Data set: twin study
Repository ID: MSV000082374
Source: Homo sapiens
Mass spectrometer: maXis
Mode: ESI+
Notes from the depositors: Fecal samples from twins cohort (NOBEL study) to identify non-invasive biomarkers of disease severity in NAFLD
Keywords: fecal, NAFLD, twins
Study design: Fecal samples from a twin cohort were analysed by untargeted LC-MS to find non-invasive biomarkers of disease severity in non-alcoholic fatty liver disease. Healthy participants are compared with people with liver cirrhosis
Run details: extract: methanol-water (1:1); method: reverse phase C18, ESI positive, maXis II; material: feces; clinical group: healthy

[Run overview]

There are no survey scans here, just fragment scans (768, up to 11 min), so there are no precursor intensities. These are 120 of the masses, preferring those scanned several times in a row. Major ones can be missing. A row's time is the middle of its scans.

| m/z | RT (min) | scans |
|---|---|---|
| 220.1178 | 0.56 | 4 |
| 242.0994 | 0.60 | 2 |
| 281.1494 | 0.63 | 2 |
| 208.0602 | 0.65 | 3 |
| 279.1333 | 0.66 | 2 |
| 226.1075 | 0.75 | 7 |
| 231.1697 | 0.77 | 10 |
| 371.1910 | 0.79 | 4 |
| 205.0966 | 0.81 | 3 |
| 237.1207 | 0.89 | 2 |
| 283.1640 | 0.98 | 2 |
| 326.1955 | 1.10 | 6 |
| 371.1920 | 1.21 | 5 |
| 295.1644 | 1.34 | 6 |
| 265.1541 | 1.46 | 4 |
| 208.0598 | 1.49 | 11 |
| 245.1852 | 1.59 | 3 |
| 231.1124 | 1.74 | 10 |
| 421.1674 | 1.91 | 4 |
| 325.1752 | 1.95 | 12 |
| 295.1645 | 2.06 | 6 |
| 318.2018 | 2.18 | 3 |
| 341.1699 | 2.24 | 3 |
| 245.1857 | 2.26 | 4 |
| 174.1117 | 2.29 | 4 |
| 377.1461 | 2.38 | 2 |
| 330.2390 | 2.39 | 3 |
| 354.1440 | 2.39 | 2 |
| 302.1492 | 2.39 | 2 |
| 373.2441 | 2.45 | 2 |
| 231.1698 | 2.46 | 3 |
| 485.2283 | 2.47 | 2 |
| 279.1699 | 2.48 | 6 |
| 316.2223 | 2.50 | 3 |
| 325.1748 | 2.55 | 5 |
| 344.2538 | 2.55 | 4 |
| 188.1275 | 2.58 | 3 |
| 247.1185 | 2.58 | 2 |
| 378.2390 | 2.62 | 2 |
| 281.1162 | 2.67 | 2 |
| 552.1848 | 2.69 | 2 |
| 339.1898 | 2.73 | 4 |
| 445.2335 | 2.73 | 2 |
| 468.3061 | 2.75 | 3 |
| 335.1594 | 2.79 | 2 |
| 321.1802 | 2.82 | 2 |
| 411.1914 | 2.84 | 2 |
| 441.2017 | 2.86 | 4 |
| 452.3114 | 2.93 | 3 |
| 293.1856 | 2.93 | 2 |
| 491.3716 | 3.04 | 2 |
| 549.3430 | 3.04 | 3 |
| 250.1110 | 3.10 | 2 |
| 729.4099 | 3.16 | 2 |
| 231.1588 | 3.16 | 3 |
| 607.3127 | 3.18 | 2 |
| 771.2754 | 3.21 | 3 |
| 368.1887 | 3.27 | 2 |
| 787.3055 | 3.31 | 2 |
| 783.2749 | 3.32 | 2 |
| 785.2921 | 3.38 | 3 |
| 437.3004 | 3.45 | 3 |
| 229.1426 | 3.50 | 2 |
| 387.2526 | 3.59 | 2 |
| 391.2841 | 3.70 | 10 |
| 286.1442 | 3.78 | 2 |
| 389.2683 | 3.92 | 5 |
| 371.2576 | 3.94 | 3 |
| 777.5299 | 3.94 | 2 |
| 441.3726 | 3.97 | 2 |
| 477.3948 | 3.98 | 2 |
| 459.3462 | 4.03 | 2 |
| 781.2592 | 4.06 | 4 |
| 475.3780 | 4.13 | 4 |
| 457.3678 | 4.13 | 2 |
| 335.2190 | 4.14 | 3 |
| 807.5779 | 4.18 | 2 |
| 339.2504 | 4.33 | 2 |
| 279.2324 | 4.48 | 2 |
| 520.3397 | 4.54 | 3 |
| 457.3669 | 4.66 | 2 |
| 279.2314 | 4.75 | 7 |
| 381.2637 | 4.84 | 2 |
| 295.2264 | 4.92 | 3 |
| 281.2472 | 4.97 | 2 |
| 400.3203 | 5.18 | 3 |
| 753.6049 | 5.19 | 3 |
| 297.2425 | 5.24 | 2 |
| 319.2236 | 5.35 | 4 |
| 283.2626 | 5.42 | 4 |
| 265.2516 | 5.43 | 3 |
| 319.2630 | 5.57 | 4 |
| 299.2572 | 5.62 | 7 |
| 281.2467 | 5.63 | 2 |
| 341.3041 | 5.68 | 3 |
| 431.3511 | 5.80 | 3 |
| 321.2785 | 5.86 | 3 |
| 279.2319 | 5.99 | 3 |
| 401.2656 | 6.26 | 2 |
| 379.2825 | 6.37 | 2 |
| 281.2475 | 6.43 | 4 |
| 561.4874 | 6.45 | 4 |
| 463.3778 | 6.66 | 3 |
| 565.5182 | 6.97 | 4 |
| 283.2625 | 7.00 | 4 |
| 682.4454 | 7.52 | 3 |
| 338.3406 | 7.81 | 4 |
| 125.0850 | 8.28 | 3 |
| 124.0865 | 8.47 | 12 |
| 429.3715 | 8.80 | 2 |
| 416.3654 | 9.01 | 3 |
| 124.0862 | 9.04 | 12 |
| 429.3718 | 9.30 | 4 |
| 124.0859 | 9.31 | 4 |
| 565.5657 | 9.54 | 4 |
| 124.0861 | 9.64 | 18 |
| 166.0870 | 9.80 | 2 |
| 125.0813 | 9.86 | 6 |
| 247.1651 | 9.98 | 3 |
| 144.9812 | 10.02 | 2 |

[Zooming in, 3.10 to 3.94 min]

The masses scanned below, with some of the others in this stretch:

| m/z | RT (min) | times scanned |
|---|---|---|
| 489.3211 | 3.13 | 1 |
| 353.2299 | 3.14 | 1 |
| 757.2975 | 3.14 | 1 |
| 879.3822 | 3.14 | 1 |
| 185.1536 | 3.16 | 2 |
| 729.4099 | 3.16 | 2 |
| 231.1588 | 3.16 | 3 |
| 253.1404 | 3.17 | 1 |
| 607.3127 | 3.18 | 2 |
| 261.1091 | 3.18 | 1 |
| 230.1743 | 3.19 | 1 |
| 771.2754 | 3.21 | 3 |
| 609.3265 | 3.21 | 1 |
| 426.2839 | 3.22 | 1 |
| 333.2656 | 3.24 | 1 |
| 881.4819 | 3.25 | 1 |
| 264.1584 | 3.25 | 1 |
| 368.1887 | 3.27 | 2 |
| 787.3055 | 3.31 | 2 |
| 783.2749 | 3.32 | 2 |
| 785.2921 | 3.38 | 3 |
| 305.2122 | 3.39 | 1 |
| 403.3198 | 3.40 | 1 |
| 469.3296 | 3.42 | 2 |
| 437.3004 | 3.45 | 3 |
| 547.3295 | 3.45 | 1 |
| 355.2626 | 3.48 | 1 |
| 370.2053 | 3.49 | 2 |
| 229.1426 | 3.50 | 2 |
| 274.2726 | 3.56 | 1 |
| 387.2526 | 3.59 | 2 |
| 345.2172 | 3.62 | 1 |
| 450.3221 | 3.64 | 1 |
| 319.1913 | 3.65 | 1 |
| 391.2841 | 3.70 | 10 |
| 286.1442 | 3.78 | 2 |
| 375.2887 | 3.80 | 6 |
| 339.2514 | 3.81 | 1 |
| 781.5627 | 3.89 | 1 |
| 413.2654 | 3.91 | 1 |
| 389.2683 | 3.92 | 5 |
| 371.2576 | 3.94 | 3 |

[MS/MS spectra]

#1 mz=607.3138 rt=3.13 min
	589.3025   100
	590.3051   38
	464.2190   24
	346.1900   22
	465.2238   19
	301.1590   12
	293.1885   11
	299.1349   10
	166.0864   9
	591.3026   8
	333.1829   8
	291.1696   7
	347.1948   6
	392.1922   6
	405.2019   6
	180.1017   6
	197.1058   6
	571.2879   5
Likely formula C33H42N4O7 ([M+H]+, ion C33H43N4O7+). Likely class: Tetrapyrroles and derivatives.
Annotated peaks:
166.0864: C9H12NO2+
180.1017: C10H14NO2+
197.1058: C13H13N2+
291.1696: C16H23N2O3+
293.1885: C21H25O+
299.1349: C12H19N4O5+
301.1590: C22H21O+
333.1829: C23H25O2+
346.1900: C22H24N3O+
465.2238: C28H33O6+ loss of C5H10N4O
571.2879: C33H39N4O5+ loss of 2 H2O
589.3025: C33H41N4O6+ loss of H2O

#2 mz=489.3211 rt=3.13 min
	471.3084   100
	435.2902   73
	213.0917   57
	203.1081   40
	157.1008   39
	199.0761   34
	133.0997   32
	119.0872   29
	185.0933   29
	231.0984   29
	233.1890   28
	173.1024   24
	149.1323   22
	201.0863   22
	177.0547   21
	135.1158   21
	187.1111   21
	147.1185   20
Precursor loses H2O to 471.3084, 3 H2O to 435.2902. Fragments with one fitting formula: 157.1008 C12H13+, 149.1323 C11H17+, 135.1158 C10H15+.

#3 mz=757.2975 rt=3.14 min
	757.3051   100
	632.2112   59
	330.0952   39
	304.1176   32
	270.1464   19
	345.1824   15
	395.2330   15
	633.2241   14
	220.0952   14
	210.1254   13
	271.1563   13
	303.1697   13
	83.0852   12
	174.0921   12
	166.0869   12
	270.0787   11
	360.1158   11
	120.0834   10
Fragments with one fitting formula: 166.0869 C9H12NO2+, 83.0852 C6H11+.

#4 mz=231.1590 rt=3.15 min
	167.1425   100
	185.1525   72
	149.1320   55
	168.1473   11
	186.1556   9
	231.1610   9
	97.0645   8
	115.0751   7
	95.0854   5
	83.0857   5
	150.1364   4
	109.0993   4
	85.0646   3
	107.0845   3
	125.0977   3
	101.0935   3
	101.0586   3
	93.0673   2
Likely formula C12H22O4 ([M+H]+, ion C12H23O4+).
Annotated peaks:
83.0857: C6H11+ loss of C6H12O4
95.0854: C7H11+ loss of C5H12O4
97.0645: C6H9O+ loss of C6H14O3
115.0751: C6H11O2+ loss of C6H12O2
149.1320: C11H17+
167.1425: C11H19O+ loss of CH2O2 + H2O
185.1525: C11H21O2+ loss of CH2O2
231.1610: C12H23O4+ (precursor)

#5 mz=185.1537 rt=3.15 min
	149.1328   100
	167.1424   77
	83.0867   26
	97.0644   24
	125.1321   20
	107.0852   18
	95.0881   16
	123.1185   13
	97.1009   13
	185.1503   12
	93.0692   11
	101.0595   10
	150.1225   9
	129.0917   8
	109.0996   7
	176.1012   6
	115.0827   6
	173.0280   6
Ion formula C11H21O2+; adduct and structure open. Likely class: Lactones.
Annotated peaks:
93.0692: C7H9+
97.0644: C6H9O+ loss of C5H12O
97.1009: C7H13+ loss of C4H8O2
101.0595: C5H9O2+ loss of C6H12
107.0852: C8H11+
125.1321: C9H17+ loss of C2H4O2
129.0917: C7H13O2+ loss of C4H8
149.1328: C11H17+ loss of 2 H2O
167.1424: C11H19O+ loss of H2O

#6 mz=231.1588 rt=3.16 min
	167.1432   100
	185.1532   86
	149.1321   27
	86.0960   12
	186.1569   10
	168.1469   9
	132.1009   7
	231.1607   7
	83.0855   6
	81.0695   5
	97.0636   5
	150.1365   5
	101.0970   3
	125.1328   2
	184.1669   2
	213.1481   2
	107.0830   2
Formula only (level 4): C12H22O4, [M+H]+.
Annotated peaks:
81.0695: C6H9+ loss of C6H14O4
83.0855: C6H11+ loss of C6H12O4
97.0636: C6H9O+ loss of C6H14O3
149.1321: C11H17+
167.1432: C11H19O+ loss of CH2O2 + H2O
185.1532: C11H21O2+ loss of CH2O2
231.1607: C12H23O4+ (precursor)

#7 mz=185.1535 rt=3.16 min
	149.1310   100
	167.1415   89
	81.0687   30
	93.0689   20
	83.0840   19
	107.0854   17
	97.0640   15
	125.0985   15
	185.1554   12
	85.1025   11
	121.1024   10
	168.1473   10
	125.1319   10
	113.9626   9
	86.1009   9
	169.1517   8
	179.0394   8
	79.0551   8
delta-Undecalactone, CCCCCCC1CCCC(=O)O1 or a close isomer (C11H20O2, [M+H]+).
Candidates for C11H20O2 [M+H]+, with the chance of each:
0.40 delta-Undecalactone, CCCCCCC1CCCC(=O)O1
0.04 CCCCCCC1(C)CCC(=O)O1
0.56 other
Annotated peaks:
81.0687: C6H9+ loss of C5H12O2
93.0689: C7H9+
97.0640: C6H9O+ loss of C5H12O
107.0854: C8H11+
125.1319: C9H17+ loss of C2H4O2
149.1310: C11H17+ loss of 2 H2O
167.1415: C11H19O+ loss of H2O

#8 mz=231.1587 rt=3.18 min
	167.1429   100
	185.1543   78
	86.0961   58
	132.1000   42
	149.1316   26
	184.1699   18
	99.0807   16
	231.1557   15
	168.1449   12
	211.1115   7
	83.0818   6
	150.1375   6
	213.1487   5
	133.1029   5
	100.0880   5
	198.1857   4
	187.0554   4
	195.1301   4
Precursor loses CH2O2 to 185.1543, CH2O2 + H2O to 167.1429. Fragments with one fitting formula: 99.0807 C6H11O+, 86.0961 C5H12N+. Possible markers: 86.0961 (leucine or isoleucine immonium).

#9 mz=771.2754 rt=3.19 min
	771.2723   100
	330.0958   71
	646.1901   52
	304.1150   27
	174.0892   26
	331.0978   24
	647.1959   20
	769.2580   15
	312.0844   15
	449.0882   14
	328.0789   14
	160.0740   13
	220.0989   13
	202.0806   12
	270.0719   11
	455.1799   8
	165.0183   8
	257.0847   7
No annotation.

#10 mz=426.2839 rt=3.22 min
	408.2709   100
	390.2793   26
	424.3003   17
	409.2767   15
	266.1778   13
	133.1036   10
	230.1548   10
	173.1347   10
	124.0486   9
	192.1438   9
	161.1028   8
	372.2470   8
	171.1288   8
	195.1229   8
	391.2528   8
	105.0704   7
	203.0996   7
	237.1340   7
Tentative composition C23H40NO6+.
Annotated peaks:
105.0704: C8H9+
195.1229: C8H19O5+
230.1548: C15H20NO+
237.1340: C10H21O6+ loss of C13H19N
408.2709: C23H38NO5+ loss of H2O

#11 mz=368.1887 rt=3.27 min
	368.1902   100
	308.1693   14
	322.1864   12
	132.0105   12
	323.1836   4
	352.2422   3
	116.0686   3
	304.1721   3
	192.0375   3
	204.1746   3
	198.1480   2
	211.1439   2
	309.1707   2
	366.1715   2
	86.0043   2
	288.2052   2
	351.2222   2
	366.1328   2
Tentative composition C19H30NO4S+. This scan alone may not settle the call.

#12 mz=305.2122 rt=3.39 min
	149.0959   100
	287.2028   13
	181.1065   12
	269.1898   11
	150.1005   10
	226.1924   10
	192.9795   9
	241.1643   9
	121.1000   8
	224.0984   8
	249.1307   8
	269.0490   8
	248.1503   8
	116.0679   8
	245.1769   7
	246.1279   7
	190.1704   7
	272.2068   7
Likely formula C19H28O3 ([M+H]+, ion C19H29O3+). This scan alone may not settle the call.
Annotated peaks:
121.1000: C9H13+ loss of C10H16O3
149.0959: C10H13O+ loss of C9H16O2
269.1898: C19H25O+ loss of 2 H2O

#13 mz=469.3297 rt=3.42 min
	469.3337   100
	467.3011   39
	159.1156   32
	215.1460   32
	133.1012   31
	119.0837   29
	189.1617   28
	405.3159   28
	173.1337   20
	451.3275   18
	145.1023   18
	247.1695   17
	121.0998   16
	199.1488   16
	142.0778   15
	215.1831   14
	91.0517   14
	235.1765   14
Precursor loses CH2O2 + H2O to 405.3159. Fragments with one fitting formula: 133.1012 C10H13+.

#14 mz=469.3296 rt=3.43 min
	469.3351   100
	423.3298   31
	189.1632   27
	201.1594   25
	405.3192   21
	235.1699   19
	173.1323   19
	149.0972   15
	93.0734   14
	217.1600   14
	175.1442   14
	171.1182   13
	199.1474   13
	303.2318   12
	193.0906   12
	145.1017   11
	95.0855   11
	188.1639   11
The ion at 235.1699 would be the monomer if this is a proton-bound dimer. Fragments with one fitting formula: 173.1323 C13H17+, 145.1017 C11H13+, 95.0855 C7H11+.

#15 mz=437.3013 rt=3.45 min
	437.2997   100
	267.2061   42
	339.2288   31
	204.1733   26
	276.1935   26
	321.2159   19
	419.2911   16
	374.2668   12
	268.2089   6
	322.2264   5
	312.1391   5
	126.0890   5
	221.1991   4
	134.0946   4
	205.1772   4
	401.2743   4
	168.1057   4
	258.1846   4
Precursor loses H2O to 419.2911. Formula candidates: C24H41N2O5+, score 0.47.

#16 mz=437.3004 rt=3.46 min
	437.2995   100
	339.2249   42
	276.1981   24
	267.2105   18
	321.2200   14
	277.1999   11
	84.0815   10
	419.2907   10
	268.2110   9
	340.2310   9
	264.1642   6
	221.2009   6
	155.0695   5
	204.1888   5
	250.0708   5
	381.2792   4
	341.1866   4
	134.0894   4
Precursor loses H2O to 419.2907. Fragments with one fitting formula: 84.0815 C5H10N+. Possible markers: 84.0815 (lysine or pipecolate immonium).

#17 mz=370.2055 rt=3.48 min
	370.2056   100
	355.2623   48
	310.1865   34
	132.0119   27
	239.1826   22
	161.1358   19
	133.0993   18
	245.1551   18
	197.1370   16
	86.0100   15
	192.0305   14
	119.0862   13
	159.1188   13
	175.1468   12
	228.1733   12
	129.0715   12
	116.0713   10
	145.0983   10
Tentative composition C19H32NO4S+. This scan alone may not settle the call.

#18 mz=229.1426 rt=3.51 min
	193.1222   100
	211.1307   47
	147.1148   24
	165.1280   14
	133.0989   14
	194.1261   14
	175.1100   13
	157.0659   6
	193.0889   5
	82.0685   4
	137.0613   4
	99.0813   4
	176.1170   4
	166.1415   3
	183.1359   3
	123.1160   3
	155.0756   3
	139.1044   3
Likely formula C12H20O4 ([M+H]+, ion C12H21O4+). This scan alone may not settle the call.
Annotated peaks:
165.1280: C11H17O+ loss of CH2O2 + H2O
175.1100: C12H15O+ loss of 3 H2O
193.1222: C12H17O2+ loss of 2 H2O
211.1307: C12H19O3+ loss of H2O

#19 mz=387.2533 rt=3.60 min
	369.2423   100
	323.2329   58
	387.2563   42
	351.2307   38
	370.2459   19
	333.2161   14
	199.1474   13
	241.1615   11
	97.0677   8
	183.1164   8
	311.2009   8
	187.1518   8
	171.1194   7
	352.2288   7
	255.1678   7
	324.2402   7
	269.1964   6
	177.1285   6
Likely formula C24H34O4 ([M+H]+, ion C24H35O4+). Likely class: Steroids and steroid derivatives. This scan alone may not settle the call.
Candidates for C24H34O4 [M+H]+, with the chance of each:
0.41 3,12-Dioxochol-4-en-24-oic Acid, CC(CCC(=O)O)C1CCC2C3CCC4=CC(=O)CCC4(C)C3CC(=O)C12C
0.03 7,12-Dioxochol-5-en-24-oic Acid, CC(CCC(=O)O)C1CCC2C3C(=O)C=C4CCCCC4(C)C3CC(=O)C12C
0.56 other
Annotated peaks:
183.1164: C14H15+
199.1474: C15H19+ loss of C9H16O4
311.2009: C21H27O2+ loss of C3H8O2
351.2307: C24H31O2+ loss of 2 H2O
369.2423: C24H33O3+ loss of H2O
387.2563: C24H35O4+ (precursor)

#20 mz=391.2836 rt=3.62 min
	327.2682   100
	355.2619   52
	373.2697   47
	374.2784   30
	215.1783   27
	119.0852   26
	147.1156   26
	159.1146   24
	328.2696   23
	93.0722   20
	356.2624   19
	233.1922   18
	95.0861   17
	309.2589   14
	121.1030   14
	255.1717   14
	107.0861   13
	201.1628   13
Tentatively 12-Ketolithocholic acid, CC(CCC(=O)O)C1CCC2C3CCC4CC(O)CCC4(C)C3CC(=O)C12C or a related isomer (C24H38O4, [M+H]+). Likely class: Steroids and steroid derivatives.
Candidates for C24H38O4 [M+H]+, with the chance of each:
0.23 12-Ketolithocholic acid, CC(CCC(=O)O)C1CCC2C3CCC4CC(O)CCC4(C)C3CC(=O)C12C
0.08 3beta-Hydroxy-11-oxo-5beta-cholan-24-oic Acid, CC(CCC(=O)O)C1CCC2C3CCC4CC(O)CCC4(C)C3C(=O)CC12C
0.05 3a,7k-chenodeoxy-cholic-acid, CC(CCC(=O)O)C1CCC2C3C(=O)CC4CC(O)CCC4(C)C3CCC12C
0.64 other
Annotated peaks:
95.0861: C7H11+
107.0861: C8H11+
119.0852: C9H11+
147.1156: C11H15+
201.1628: C15H21+ loss of C9H18O4
215.1783: C16H23+ loss of C8H16O4
309.2589: C23H33+
327.2682: C23H35O+ loss of CH2O2 + H2O
355.2619: C24H35O2+ loss of 2 H2O
374.2784: C24H38O3+•

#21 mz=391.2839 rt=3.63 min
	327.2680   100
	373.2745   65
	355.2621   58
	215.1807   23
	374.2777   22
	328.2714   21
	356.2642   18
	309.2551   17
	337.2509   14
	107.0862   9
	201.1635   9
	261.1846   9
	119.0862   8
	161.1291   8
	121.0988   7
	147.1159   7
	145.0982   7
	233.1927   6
Level 3: C24H38O4 | [M+H]+ | 12-Ketolithocholic acid or isomer | CC(CCC(=O)O)C1CCC2C3CCC4CC(O)CCC4(C)C3CC(=O)C12C. Compound class: Lipids and lipid-like molecules / Steroids and steroid derivatives.
Annotated peaks:
107.0862: C8H11+
119.0862: C9H11+
147.1159: C11H15+
201.1635: C15H21+ loss of C9H18O4
261.1846: C17H25O2+ loss of C7H14O2
309.2551: C23H33+
327.2680: C23H35O+ loss of CH2O2 + H2O
337.2509: C24H33O+ loss of 3 H2O
355.2621: C24H35O2+ loss of 2 H2O
373.2745: C24H37O3+ loss of H2O

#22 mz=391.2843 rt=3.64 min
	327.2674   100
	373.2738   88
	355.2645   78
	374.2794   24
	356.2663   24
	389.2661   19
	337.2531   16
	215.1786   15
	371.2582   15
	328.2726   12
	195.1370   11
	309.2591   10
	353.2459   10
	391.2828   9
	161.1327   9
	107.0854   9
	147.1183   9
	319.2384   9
Ion formula C24H39O4+; adduct and structure open. Likely class: Steroids and steroid derivatives.
Annotated peaks:
107.0854: C8H11+
161.1327: C12H17+
195.1370: C12H19O2+ loss of C12H20O2
215.1786: C16H23+ loss of C8H16O4
327.2674: C23H35O+ loss of CH2O2 + H2O
337.2531: C24H33O+ loss of 3 H2O
355.2645: C24H35O2+ loss of 2 H2O
373.2738: C24H37O3+ loss of H2O
391.2828: C24H39O4+ (precursor)

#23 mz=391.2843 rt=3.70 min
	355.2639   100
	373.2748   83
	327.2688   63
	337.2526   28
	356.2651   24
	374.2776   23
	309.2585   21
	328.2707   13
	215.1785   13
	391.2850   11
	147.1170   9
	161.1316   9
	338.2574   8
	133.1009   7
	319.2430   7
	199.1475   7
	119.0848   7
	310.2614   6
[M+H]+ of C24H38O4. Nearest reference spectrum 12-Ketolithocholic acid, CC(CCC(=O)O)C1CCC2C3CCC4CC(O)CCC4(C)C3CC(=O)C12C; the fit is partial, so an isomer is as likely. Compound class: Steroids and steroid derivatives.
Annotated peaks:
119.0848: C9H11+
133.1009: C10H13+
147.1170: C11H15+
161.1316: C12H17+
199.1475: C15H19+ loss of C9H20O4
215.1785: C16H23+ loss of C8H16O4
309.2585: C23H33+
319.2430: C24H31+
327.2688: C23H35O+ loss of CH2O2 + H2O
337.2526: C24H33O+ loss of 3 H2O
355.2639: C24H35O2+ loss of 2 H2O
373.2748: C24H37O3+ loss of H2O
391.2850: C24H39O4+ (precursor)

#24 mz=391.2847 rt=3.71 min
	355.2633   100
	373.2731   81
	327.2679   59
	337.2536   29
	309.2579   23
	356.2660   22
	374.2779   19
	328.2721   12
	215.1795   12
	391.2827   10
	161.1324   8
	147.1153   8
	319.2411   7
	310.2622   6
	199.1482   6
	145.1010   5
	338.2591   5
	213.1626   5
[M+H]+ of C24H38O4; best candidate, uncertain: 12-Ketolithocholic acid, CC(CCC(=O)O)C1CCC2C3CCC4CC(O)CCC4(C)C3CC(=O)C12C. Likely class: Steroids and steroid derivatives.
Candidates for C24H38O4 [M+H]+, with the chance of each:
0.59 12-Ketolithocholic acid, CC(CCC(=O)O)C1CCC2C3CCC4CC(O)CCC4(C)C3CC(=O)C12C
0.07 CC(CCC(=O)O)C1CCC2C3CCC4CCCCC4(C)C3C(=O)C(O)C12C
0.04 3beta-Hydroxy-11-oxo-5beta-cholan-24-oic Acid, CC(CCC(=O)O)C1CCC2C3CCC4CC(O)CCC4(C)C3C(=O)CC12C
0.04 3a,7k-chenodeoxy-cholic-acid, CC(CCC(=O)O)C1CCC2C3C(=O)CC4CC(O)CCC4(C)C3CCC12C
0.04 7beta-Hydroxy-12-oxo-5beta-cholan-24-oic Acid, CC(CCC(=O)O)C1CCC2C3C(O)CC4CCCCC4(C)C3CC(=O)C12C
0.22 other
Annotated peaks:
145.1010: C11H13+
147.1153: C11H15+
161.1324: C12H17+
199.1482: C15H19+ loss of C9H20O4
213.1626: C16H21+ loss of C8H18O4
215.1795: C16H23+ loss of C8H16O4
309.2579: C23H33+
319.2411: C24H31+
327.2679: C23H35O+ loss of CH2O2 + H2O
337.2536: C24H33O+ loss of 3 H2O
355.2633: C24H35O2+ loss of 2 H2O
373.2731: C24H37O3+ loss of H2O
391.2827: C24H39O4+ (precursor)

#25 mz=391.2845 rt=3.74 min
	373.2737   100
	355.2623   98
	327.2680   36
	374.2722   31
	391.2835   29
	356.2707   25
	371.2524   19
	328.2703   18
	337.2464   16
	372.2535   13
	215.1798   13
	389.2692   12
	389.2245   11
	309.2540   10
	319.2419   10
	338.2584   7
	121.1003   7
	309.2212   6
Ion formula C24H39O4+; adduct and structure open. Likely class: Steroids and steroid derivatives.
Annotated peaks:
121.1003: C9H13+
215.1798: C16H23+ loss of C8H16O4
309.2212: C22H29O+
319.2419: C24H31+
327.2680: C23H35O+ loss of CH2O2 + H2O
355.2623: C24H35O2+ loss of 2 H2O
356.2707: C24H36O2+•
373.2737: C24H37O3+ loss of H2O
391.2835: C24H39O4+ (precursor)

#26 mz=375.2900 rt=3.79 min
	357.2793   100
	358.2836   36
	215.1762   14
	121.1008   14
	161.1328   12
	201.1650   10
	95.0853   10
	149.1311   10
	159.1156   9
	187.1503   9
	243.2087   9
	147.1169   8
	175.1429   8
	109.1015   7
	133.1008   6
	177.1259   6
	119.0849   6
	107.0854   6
Ion formula C24H39O3+; adduct and structure open. Likely class: Steroids and steroid derivatives.
Annotated peaks:
95.0853: C7H11+
107.0854: C8H11+
109.1015: C8H13+
119.0849: C9H11+
121.1008: C9H13+
133.1008: C10H13+
147.1169: C11H15+
149.1311: C11H17+
159.1156: C12H15+
161.1328: C12H17+
177.1259: C12H17O+ loss of C12H22O2
243.2087: C18H27+ loss of C6H12O3
357.2793: C24H37O2+ loss of H2O

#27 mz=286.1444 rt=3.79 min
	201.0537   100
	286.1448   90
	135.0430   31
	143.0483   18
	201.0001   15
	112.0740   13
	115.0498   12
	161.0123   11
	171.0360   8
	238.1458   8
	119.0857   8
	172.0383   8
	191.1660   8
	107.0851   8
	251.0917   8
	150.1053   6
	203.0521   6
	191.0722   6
Ion formula C17H20NO3+; adduct and structure open. Likely class: Benzodioxoles.
Annotated peaks:
107.0851: C8H11+ loss of C9H9NO3
119.0857: C9H11+ loss of C8H9NO3
135.0430: C8H7O2+ loss of C9H13NO
143.0483: C10H7O+ loss of C7H13NO2
172.0383: C10H6NO2+ loss of C7H14O
201.0537: C12H9O3+ loss of C5H11N
286.1448: C17H20NO3+ (precursor)

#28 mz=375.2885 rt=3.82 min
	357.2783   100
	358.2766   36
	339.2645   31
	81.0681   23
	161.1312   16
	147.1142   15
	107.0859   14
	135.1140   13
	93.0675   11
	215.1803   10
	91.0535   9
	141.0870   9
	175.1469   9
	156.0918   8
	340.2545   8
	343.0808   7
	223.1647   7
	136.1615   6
Ion formula C24H39O3+; adduct and structure open. Likely class: Steroids and steroid derivatives.
Annotated peaks:
91.0535: C7H7+
107.0859: C8H11+
161.1312: C12H17+
175.1469: C13H19+
357.2783: C24H37O2+ loss of H2O

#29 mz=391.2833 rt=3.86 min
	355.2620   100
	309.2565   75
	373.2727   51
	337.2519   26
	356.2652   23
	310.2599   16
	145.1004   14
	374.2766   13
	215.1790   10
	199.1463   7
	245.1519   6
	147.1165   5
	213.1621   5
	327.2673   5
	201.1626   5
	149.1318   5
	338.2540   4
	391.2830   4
12-Ketolithocholic acid, C24H38O4, [M+H]+, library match (level 2). SMILES CC(CCC(=O)O)C1CCC2C3CCC4CC(O)CCC4(C)C3CC(=O)C12C Isomers are not excluded. Class: Steroids and steroid derivatives.
Annotated peaks:
145.1004: C11H13+
147.1165: C11H15+
149.1318: C11H17+
199.1463: C15H19+ loss of C9H20O4
201.1626: C15H21+ loss of C9H18O4
213.1621: C16H21+ loss of C8H18O4
215.1790: C16H23+ loss of C8H16O4
245.1519: C16H21O2+ loss of C8H18O2
309.2565: C23H33+
327.2673: C23H35O+ loss of CH2O2 + H2O
337.2519: C24H33O+ loss of 3 H2O
355.2620: C24H35O2+ loss of 2 H2O
373.2727: C24H37O3+ loss of H2O
391.2830: C24H39O4+ (precursor)

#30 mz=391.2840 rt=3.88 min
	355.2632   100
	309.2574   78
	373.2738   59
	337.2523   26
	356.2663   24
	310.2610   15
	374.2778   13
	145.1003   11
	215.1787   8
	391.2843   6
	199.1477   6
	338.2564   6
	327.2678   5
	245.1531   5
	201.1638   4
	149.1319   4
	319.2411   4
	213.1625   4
Neutral formula C24H38O4 ([M+H]+); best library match 12-Ketolithocholic acid, SMILES CC(CCC(=O)O)C1CCC2C3CCC4CC(O)CCC4(C)C3CC(=O)C12C. Class: Steroids and steroid derivatives.
Annotated peaks:
145.1003: C11H13+
149.1319: C11H17+
199.1477: C15H19+ loss of C9H20O4
201.1638: C15H21+ loss of C9H18O4
213.1625: C16H21+ loss of C8H18O4
215.1787: C16H23+ loss of C8H16O4
245.1531: C16H21O2+ loss of C8H18O2
309.2574: C23H33+
319.2411: C24H31+
327.2678: C23H35O+ loss of CH2O2 + H2O
337.2523: C24H33O+ loss of 3 H2O
355.2632: C24H35O2+ loss of 2 H2O
373.2738: C24H37O3+ loss of H2O
391.2843: C24H39O4+ (precursor)

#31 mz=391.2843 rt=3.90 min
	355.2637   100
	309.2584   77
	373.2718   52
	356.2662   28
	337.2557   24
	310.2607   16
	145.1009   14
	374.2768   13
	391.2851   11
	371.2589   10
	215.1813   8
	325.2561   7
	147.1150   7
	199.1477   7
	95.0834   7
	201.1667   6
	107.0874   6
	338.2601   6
[M+H]+ of C24H38O4; best candidate, uncertain: 12-Ketolithocholic acid, CC(CCC(=O)O)C1CCC2C3CCC4CC(O)CCC4(C)C3CC(=O)C12C. Likely class: Steroids and steroid derivatives.
Candidates for C24H38O4 [M+H]+, with the chance of each:
0.59 12-Ketolithocholic acid, CC(CCC(=O)O)C1CCC2C3CCC4CC(O)CCC4(C)C3CC(=O)C12C
0.07 CC(CCC(=O)O)C1CCC2C3CCC4CCCCC4(C)C3C(=O)C(O)C12C
0.04 3beta-Hydroxy-11-oxo-5beta-cholan-24-oic Acid, CC(CCC(=O)O)C1CCC2C3CCC4CC(O)CCC4(C)C3C(=O)CC12C
0.04 3a,7k-chenodeoxy-cholic-acid, CC(CCC(=O)O)C1CCC2C3C(=O)CC4CC(O)CCC4(C)C3CCC12C
0.04 7beta-Hydroxy-12-oxo-5beta-cholan-24-oic Acid, CC(CCC(=O)O)C1CCC2C3C(O)CC4CCCCC4(C)C3CC(=O)C12C
0.22 other
Annotated peaks:
145.1009: C11H13+
199.1477: C15H19+ loss of C9H20O4
309.2584: C23H33+
355.2637: C24H35O2+ loss of 2 H2O
373.2718: C24H37O3+ loss of H2O
391.2851: C24H39O4+ (precursor)

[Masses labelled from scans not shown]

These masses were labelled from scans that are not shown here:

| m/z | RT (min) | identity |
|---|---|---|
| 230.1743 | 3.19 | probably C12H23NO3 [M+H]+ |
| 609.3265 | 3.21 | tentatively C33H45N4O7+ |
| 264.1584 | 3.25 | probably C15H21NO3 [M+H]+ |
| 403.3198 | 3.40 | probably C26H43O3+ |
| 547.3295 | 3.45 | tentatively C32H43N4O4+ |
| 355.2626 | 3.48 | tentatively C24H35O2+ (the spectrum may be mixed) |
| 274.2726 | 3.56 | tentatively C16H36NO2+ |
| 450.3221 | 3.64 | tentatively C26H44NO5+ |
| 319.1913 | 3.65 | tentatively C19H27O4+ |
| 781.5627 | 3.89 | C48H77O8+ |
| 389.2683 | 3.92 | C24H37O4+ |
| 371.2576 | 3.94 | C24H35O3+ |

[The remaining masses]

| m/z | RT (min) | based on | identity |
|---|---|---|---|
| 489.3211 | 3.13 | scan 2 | no label |
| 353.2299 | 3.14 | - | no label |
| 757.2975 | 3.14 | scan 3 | no label |
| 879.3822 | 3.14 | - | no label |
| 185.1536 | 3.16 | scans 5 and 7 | delta-Undecalactone or an isomer, C11H20O2 [M+H]+ |
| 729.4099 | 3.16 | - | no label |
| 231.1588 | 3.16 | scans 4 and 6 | probably C12H22O4 [M+H]+ |
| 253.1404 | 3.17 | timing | probably [M+Na]+ of the molecule that gives 231.1588 (C12H22O4) |
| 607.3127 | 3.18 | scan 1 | probably C33H42N4O7 [M+H]+ |
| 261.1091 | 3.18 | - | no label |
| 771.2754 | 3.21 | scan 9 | no label |
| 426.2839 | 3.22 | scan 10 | tentatively C23H40NO6+ |
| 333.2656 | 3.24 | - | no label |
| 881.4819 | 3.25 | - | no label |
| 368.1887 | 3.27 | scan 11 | tentatively C19H30NO4S+ |
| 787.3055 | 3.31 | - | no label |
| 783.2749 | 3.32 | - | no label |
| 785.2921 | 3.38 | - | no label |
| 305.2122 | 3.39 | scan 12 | probably C19H28O3 [M+H]+ |
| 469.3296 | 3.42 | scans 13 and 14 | no label |
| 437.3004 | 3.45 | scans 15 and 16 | no label |
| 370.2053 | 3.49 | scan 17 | tentatively C19H32NO4S+ |
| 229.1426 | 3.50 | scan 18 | probably C12H20O4 [M+H]+ |
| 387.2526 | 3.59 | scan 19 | probably C24H34O4 [M+H]+ |
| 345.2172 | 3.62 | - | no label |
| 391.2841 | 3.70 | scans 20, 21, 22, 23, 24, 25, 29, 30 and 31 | putatively 12-Ketolithocholic acid, C24H38O4 [M+H]+ |
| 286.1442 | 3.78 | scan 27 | C17H20NO3+ |
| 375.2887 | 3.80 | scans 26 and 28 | C24H39O3+ |
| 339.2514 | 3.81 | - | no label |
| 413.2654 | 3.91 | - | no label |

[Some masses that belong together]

- At 3.16 min, 2 masses probably come from one molecule, C12H22O4: 231.1588 [M+H]+ and 253.1404 [M+Na]+.